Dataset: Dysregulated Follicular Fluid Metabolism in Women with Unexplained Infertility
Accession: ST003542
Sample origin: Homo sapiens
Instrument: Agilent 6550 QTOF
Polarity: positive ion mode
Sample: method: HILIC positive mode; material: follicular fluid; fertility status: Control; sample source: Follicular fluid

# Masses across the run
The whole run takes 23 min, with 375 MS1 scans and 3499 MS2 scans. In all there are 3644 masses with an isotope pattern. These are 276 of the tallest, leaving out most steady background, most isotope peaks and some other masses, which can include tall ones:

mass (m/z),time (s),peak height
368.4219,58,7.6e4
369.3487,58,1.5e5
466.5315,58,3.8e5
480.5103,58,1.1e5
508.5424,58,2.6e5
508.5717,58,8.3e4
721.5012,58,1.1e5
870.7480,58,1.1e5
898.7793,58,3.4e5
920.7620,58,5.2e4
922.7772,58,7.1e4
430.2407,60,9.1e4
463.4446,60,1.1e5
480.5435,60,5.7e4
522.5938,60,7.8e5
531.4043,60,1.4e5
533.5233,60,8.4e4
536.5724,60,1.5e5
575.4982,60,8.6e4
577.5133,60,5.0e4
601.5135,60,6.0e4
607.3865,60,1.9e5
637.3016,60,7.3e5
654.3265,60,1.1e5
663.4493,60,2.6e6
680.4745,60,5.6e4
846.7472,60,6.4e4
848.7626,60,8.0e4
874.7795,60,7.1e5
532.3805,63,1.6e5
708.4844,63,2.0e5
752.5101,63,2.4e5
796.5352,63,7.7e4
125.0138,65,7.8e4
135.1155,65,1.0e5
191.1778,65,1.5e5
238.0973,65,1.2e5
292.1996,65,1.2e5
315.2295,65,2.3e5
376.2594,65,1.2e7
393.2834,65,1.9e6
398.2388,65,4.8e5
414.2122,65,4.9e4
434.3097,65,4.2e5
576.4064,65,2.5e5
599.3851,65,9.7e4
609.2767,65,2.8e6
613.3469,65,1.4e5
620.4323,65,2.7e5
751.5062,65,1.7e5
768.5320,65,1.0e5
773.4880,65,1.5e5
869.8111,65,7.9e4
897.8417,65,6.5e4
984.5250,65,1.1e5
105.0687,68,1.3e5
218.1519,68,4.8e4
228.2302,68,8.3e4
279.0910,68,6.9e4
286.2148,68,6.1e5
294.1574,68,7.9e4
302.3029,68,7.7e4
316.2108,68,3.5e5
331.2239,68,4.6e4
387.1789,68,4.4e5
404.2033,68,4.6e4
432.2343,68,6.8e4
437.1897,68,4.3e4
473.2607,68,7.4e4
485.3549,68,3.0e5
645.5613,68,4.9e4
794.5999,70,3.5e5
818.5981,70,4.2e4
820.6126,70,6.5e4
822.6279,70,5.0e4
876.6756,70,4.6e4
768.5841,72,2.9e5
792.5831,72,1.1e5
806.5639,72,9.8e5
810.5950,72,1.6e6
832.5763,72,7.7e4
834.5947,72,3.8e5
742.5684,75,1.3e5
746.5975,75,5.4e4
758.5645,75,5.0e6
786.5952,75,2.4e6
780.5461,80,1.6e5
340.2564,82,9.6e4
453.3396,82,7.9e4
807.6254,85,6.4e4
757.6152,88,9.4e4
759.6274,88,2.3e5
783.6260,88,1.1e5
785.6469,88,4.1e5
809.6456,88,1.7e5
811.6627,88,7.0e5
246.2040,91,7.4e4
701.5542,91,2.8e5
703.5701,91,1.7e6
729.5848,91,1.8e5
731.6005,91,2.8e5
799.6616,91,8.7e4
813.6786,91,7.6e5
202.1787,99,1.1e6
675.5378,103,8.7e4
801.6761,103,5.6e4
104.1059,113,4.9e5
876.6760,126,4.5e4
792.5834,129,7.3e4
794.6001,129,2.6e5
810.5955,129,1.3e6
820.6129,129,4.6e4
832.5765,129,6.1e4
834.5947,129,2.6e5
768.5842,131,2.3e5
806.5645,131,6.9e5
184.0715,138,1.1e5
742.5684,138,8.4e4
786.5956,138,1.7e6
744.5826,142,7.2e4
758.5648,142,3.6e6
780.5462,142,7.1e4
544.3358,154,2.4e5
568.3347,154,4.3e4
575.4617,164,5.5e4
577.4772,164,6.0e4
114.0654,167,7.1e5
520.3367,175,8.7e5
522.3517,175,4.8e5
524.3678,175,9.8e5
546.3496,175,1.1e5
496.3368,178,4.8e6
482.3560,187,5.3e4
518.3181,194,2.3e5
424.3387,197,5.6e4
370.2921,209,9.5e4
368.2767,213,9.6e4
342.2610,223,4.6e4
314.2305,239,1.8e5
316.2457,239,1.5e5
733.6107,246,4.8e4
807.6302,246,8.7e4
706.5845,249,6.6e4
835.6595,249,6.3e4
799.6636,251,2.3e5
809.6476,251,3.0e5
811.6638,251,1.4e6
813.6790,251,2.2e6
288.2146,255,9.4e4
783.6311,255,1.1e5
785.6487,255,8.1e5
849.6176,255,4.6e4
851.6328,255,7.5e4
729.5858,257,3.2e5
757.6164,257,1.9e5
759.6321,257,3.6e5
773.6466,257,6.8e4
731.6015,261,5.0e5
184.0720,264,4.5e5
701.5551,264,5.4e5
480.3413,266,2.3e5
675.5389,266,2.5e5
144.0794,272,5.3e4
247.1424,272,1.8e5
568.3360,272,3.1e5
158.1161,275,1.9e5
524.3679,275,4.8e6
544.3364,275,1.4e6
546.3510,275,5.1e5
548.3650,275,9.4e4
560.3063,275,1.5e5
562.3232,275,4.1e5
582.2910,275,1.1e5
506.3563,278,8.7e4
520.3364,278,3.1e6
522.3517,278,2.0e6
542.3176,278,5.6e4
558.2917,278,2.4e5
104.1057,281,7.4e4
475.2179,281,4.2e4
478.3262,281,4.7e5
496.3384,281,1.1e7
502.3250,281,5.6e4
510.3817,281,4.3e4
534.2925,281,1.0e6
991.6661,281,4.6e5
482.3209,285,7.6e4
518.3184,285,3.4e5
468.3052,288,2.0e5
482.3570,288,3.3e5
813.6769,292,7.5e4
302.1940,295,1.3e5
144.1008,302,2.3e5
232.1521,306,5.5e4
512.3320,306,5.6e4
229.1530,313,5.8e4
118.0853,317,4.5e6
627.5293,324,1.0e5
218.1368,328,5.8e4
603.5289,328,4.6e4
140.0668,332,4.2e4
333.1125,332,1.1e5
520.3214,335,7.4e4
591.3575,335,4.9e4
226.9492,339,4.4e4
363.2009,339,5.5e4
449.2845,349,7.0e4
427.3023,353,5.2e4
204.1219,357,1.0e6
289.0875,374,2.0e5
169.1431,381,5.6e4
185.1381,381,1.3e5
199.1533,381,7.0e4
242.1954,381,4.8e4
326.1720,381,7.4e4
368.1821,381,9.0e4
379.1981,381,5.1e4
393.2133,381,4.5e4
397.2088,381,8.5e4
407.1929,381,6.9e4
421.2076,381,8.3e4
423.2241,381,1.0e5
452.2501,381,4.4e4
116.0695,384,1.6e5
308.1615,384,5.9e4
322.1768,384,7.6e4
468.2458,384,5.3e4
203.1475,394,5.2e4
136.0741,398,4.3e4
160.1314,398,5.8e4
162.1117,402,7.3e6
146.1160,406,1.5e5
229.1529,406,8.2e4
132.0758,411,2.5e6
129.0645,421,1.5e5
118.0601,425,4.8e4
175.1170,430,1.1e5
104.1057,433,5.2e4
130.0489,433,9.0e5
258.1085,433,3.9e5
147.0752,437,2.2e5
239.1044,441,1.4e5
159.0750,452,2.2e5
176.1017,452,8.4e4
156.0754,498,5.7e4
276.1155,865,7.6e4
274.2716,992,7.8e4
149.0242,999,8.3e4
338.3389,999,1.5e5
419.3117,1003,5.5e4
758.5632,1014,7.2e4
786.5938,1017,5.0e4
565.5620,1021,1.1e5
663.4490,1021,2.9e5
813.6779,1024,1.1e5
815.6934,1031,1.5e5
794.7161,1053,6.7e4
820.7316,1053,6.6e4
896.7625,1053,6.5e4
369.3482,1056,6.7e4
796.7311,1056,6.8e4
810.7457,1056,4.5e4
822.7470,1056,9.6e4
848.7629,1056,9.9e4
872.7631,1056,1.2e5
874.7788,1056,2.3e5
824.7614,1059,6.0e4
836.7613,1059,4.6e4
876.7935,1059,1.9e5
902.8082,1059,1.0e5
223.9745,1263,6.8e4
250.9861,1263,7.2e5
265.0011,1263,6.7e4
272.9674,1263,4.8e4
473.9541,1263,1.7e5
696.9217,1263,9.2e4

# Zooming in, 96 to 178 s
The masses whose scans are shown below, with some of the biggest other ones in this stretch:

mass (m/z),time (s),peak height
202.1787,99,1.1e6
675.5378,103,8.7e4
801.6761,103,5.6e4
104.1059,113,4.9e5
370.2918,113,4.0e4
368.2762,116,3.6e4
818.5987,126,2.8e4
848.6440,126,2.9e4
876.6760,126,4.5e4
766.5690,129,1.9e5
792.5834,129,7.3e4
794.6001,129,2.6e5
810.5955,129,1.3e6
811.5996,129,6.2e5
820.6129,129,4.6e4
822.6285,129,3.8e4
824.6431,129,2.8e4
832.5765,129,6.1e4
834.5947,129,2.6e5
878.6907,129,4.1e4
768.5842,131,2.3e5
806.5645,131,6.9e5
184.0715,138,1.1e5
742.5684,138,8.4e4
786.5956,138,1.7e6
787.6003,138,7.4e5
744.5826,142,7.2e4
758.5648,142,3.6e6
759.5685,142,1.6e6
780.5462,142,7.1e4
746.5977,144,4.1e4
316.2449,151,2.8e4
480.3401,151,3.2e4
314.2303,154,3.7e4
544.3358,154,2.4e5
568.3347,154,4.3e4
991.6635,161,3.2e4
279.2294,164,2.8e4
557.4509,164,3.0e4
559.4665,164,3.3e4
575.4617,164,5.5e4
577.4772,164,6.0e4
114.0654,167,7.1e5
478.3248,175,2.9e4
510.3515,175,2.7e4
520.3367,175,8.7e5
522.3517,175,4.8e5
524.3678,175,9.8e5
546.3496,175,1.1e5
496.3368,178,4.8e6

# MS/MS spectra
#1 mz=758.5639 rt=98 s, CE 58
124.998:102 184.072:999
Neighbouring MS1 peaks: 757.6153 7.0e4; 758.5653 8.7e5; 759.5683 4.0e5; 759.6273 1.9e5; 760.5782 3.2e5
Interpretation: [M+H]+ of PC 34:2, C42H80NO8P.
Peaks:
  184.072 = C5H15NO4P+
  124.998 = C2H6O4P+

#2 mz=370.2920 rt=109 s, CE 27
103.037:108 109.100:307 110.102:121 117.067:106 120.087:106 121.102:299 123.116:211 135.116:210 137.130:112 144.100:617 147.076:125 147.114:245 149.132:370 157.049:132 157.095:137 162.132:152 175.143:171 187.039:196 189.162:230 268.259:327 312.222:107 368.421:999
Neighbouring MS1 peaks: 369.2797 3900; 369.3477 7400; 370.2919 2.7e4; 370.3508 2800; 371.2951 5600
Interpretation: Tentative composition C21H40NO4+.

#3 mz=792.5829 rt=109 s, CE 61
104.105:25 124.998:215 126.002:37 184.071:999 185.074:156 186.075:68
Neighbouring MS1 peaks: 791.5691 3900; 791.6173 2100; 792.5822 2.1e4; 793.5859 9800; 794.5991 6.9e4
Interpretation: Likely the lipid PC O-38:6 (C46H82NO7P, [M+H]+).
Peaks:
  184.071 = C5H15NO4P+
  124.998 = C2H6O4P+

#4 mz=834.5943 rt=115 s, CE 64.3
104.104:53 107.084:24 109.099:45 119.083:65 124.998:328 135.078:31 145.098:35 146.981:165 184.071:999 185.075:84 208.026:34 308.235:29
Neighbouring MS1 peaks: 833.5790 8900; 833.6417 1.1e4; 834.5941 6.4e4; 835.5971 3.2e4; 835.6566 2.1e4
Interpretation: Likely the lipid PC 40:6 (C48H84NO8P, [M+H]+).
Peaks:
  184.071 = C5H15NO4P+
  124.998 = C2H6O4P+
  119.083 = C9H11+
  109.099 = C8H13+

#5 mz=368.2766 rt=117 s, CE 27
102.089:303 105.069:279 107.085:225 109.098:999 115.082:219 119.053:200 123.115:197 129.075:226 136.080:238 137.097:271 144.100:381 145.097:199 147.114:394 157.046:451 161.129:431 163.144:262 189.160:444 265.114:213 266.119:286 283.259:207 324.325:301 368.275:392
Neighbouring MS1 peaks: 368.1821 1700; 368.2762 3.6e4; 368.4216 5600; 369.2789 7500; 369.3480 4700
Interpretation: Tentative composition C21H38NO4+. The call may need more than this one scan. Much of the strong signal is not assigned to this ion.

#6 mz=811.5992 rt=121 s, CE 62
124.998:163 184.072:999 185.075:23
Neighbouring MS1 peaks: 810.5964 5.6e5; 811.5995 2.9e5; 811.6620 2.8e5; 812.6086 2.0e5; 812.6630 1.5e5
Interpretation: A weak lead: PC 38:4, C46H84NO8P, [M+H]+. What was isolated is the M+1 isotope of that ion.

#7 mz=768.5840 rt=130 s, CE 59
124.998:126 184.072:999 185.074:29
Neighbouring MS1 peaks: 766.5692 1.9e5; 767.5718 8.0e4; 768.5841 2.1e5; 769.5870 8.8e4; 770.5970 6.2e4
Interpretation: [M+H]+ of PC O-36:4, C44H82NO7P.
Peaks:
  184.072 = C5H15NO4P+
  124.998 = C2H6O4P+

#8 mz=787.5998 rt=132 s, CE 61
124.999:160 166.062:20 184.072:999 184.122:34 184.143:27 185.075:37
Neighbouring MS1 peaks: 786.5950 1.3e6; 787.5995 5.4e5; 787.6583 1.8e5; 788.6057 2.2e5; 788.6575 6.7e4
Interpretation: Tentative composition C44H85NO8P+. Likely class: Glycerophospholipids. What was isolated is the M+1 isotope of that ion.

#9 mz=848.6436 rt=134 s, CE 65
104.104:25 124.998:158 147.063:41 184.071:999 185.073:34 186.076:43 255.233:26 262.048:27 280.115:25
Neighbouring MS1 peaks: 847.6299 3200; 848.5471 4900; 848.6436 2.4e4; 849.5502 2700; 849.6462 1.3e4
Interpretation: ether phosphatidylcholine; PC O-42:6; C50H90NO7P; [M+H]+.
Peaks:
  184.071 = C5H15NO4P+
  147.063 = C6H11O4+
  124.998 = C2H6O4P+

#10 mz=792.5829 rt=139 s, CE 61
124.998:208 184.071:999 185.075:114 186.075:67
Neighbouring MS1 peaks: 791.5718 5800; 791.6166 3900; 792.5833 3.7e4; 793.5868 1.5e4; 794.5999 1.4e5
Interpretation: Likely the lipid PC O-38:6 (C46H82NO7P, [M+H]+).
Peaks:
  184.071 = C5H15NO4P+
  124.998 = C2H6O4P+

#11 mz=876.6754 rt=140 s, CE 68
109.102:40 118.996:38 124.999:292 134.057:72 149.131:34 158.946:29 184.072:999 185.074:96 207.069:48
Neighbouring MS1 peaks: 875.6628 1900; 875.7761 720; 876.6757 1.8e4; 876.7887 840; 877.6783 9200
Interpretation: Level 3: PC O-44:6 | C52H94NO7P | [M+H]+.
Peaks:
  184.072 = C5H15NO4P+
  124.999 = C2H6O4P+

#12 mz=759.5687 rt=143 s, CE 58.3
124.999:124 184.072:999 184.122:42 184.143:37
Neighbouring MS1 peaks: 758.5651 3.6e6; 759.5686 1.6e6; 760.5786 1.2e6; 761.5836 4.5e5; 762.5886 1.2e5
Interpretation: Likely the lipid PC 34:2 (C42H80NO8P, [M+H]+). What was isolated is the M+1 isotope of that ion.

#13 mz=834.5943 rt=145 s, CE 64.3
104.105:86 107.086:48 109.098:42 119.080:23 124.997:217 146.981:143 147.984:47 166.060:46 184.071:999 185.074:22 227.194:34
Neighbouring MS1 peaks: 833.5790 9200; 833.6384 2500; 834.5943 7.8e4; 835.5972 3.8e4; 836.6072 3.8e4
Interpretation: Likely formula C48H84NO8P ([M+H]+, ion C48H85NO8P+). Likely class: Glycerophospholipids. A better scan would help confirm this.
Peaks:
  184.071 = C5H15NO4P+
  166.060 = C5H13NO3P+

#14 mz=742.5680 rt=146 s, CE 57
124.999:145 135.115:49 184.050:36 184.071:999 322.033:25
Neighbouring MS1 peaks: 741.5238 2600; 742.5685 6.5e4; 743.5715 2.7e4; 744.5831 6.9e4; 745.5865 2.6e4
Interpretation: Level 3: PC O-34:3 | C42H80NO7P | [M+H]+.
Peaks:
  184.071 = C5H15NO4P+
  135.115 = C10H15+
  124.999 = C2H6O4P+

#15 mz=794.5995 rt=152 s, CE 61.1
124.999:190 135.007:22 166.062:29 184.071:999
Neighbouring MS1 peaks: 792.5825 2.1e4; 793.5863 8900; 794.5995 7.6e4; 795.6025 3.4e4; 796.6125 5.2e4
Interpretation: Level 3: PC O-38:5 | C46H84NO7P | [M+H]+.
Peaks:
  184.071 = C5H15NO4P+
  124.999 = C2H6O4P+

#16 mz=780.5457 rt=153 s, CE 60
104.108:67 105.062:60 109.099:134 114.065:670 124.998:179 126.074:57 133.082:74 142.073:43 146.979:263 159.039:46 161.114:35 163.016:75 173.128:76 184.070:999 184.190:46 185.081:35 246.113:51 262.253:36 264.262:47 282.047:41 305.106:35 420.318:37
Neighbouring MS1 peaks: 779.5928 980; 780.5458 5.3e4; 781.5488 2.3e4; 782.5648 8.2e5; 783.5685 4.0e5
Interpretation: This mass peaks at the same time as that of scan 1, and together they fit one molecule, C42H80NO8P, as [M+H]+ there and [M+Na]+ here. Going by this scan only: Tentative composition C44H79NO8P+. Likely class: Glycerophospholipids. A better scan would help confirm this.
Peaks:
  124.998 = C2H6O4P+

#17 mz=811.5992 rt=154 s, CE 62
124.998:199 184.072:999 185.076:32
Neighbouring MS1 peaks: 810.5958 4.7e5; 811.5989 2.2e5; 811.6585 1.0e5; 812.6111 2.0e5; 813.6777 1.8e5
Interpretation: A weak lead: PC 38:4, C46H84NO8P, [M+H]+. What was isolated is the M+1 isotope of that ion.

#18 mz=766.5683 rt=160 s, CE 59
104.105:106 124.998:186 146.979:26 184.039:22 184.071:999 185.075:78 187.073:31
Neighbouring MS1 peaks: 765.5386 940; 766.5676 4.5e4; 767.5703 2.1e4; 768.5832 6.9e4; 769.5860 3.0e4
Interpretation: Composition C44H81NO7P+; not identified further. Likely class: Glycerophospholipids.
Peaks:
  184.071 = C5H15NO4P+
  124.998 = C2H6O4P+
  104.105 = C5H14NO+

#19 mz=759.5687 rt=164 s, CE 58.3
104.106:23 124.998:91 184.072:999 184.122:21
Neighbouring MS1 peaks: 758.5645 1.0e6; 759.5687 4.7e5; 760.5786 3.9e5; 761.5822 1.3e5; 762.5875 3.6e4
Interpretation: Likely the lipid PC 34:2 (C42H80NO8P, [M+H]+). What was isolated is the M+1 isotope of that ion.

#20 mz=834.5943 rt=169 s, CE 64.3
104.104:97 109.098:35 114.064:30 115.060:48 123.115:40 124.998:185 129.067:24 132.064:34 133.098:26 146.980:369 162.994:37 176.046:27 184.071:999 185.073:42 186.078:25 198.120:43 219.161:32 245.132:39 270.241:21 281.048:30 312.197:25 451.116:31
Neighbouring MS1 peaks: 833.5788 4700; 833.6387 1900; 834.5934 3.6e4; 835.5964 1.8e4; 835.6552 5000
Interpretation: Likely the lipid PC 40:6 (C48H84NO8P, [M+H]+).
Peaks:
  184.071 = C5H15NO4P+
  124.998 = C2H6O4P+
  123.115 = C9H15+

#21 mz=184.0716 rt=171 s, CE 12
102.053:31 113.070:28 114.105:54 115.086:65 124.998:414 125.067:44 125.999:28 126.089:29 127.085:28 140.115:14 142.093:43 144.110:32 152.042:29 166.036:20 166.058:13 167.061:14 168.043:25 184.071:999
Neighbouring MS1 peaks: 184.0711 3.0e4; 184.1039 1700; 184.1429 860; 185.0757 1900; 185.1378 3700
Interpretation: This mass peaks at the same time as that of scan 1, which has this ion among its fragments, so it may be a piece formed before the scan. From this scan alone: Composition C5H15NO4P+; not identified further. A better scan would help confirm this.
Peaks:
  184.071 = precursor
  124.998 = C2H6O4P+ (C3H9N lost)

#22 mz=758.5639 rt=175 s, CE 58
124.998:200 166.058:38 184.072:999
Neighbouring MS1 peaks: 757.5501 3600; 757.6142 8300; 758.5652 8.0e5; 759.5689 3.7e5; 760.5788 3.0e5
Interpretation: phosphatidylcholine; PC 34:2; C42H80NO8P; [M+H]+.
Peaks:
  184.072 = C5H15NO4P+
  124.998 = C2H6O4P+

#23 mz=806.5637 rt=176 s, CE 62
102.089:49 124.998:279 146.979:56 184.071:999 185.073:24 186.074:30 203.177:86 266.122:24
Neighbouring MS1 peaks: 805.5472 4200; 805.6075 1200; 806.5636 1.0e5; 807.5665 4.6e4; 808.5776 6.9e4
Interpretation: Likely formula C46H80NO8P ([M+H]+, ion C46H81NO8P+). Likely class: Glycerophospholipids.
Peaks:
  203.177 = C15H23+
  184.071 = C5H15NO4P+
  124.998 = C2H6O4P+

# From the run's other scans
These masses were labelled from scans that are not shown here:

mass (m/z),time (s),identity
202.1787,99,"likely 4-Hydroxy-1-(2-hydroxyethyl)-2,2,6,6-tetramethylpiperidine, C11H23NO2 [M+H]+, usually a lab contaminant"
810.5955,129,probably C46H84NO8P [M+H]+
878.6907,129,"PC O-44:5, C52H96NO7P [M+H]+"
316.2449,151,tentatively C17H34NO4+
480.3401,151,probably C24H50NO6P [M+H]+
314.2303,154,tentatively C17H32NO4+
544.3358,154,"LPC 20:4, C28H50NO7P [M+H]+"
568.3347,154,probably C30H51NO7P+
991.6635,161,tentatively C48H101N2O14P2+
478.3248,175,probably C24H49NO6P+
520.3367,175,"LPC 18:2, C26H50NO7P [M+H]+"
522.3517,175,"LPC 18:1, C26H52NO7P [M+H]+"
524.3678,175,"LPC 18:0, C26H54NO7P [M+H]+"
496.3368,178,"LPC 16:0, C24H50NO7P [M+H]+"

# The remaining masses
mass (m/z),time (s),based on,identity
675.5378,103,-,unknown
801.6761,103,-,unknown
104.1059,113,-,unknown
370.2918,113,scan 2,tentatively C21H40NO4+
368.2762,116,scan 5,tentatively C21H38NO4+ (the spectrum may be mixed)
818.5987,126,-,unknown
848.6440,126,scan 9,"PC O-42:6, C50H90NO7P [M+H]+"
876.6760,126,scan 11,"PC O-44:6, C52H94NO7P [M+H]+"
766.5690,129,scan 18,C44H81NO7P+
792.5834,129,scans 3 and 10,"likely PC O-38:6, C46H82NO7P [M+H]+"
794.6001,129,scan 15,"PC O-38:5, C46H84NO7P [M+H]+"
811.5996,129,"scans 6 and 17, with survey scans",probably an isotope peak of 810.5955
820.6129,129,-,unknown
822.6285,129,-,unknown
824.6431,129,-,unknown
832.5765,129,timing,probably [M+Na]+ of the molecule that gives 810.5955 (C46H84NO8P)
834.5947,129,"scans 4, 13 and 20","likely PC 40:6, C48H84NO8P [M+H]+"
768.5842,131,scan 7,"PC O-36:4, C44H82NO7P [M+H]+"
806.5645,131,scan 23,probably C46H80NO8P [M+H]+
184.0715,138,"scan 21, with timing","C5H15NO4P+, probably an in-source fragment of the molecule that gives 758.5648 (PC 34:2)"
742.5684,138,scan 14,"PC O-34:3, C42H80NO7P [M+H]+"
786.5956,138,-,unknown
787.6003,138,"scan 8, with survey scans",probably an isotope peak of 786.5956
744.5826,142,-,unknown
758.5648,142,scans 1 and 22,"PC 34:2, C42H80NO8P [M+H]+"
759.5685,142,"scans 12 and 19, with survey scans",probably an isotope peak of 758.5648
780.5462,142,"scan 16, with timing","tentatively C44H79NO8P+, though it may just be [M+Na]+ of the molecule that gives 758.5648 (PC 34:2)"
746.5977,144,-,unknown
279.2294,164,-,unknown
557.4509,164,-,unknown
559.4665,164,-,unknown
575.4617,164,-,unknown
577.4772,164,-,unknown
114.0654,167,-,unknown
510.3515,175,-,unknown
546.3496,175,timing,probably [M+Na]+ of the molecule that gives 524.3678 (LPC 18:0)

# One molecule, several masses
- At 129 s, 2 masses probably come from one molecule, C46H84NO8P: 810.5955 [M+H]+ and 832.5765 [M+Na]+.
- At 142 s, 2 masses probably come from one molecule, PC 34:2 (C42H80NO8P): 758.5648 [M+H]+ and 184.0715 fragment.
- At 175 s, 2 masses probably come from one molecule, LPC 18:0 (C26H54NO7P): 524.3678 [M+H]+ and 546.3496 [M+Na]+.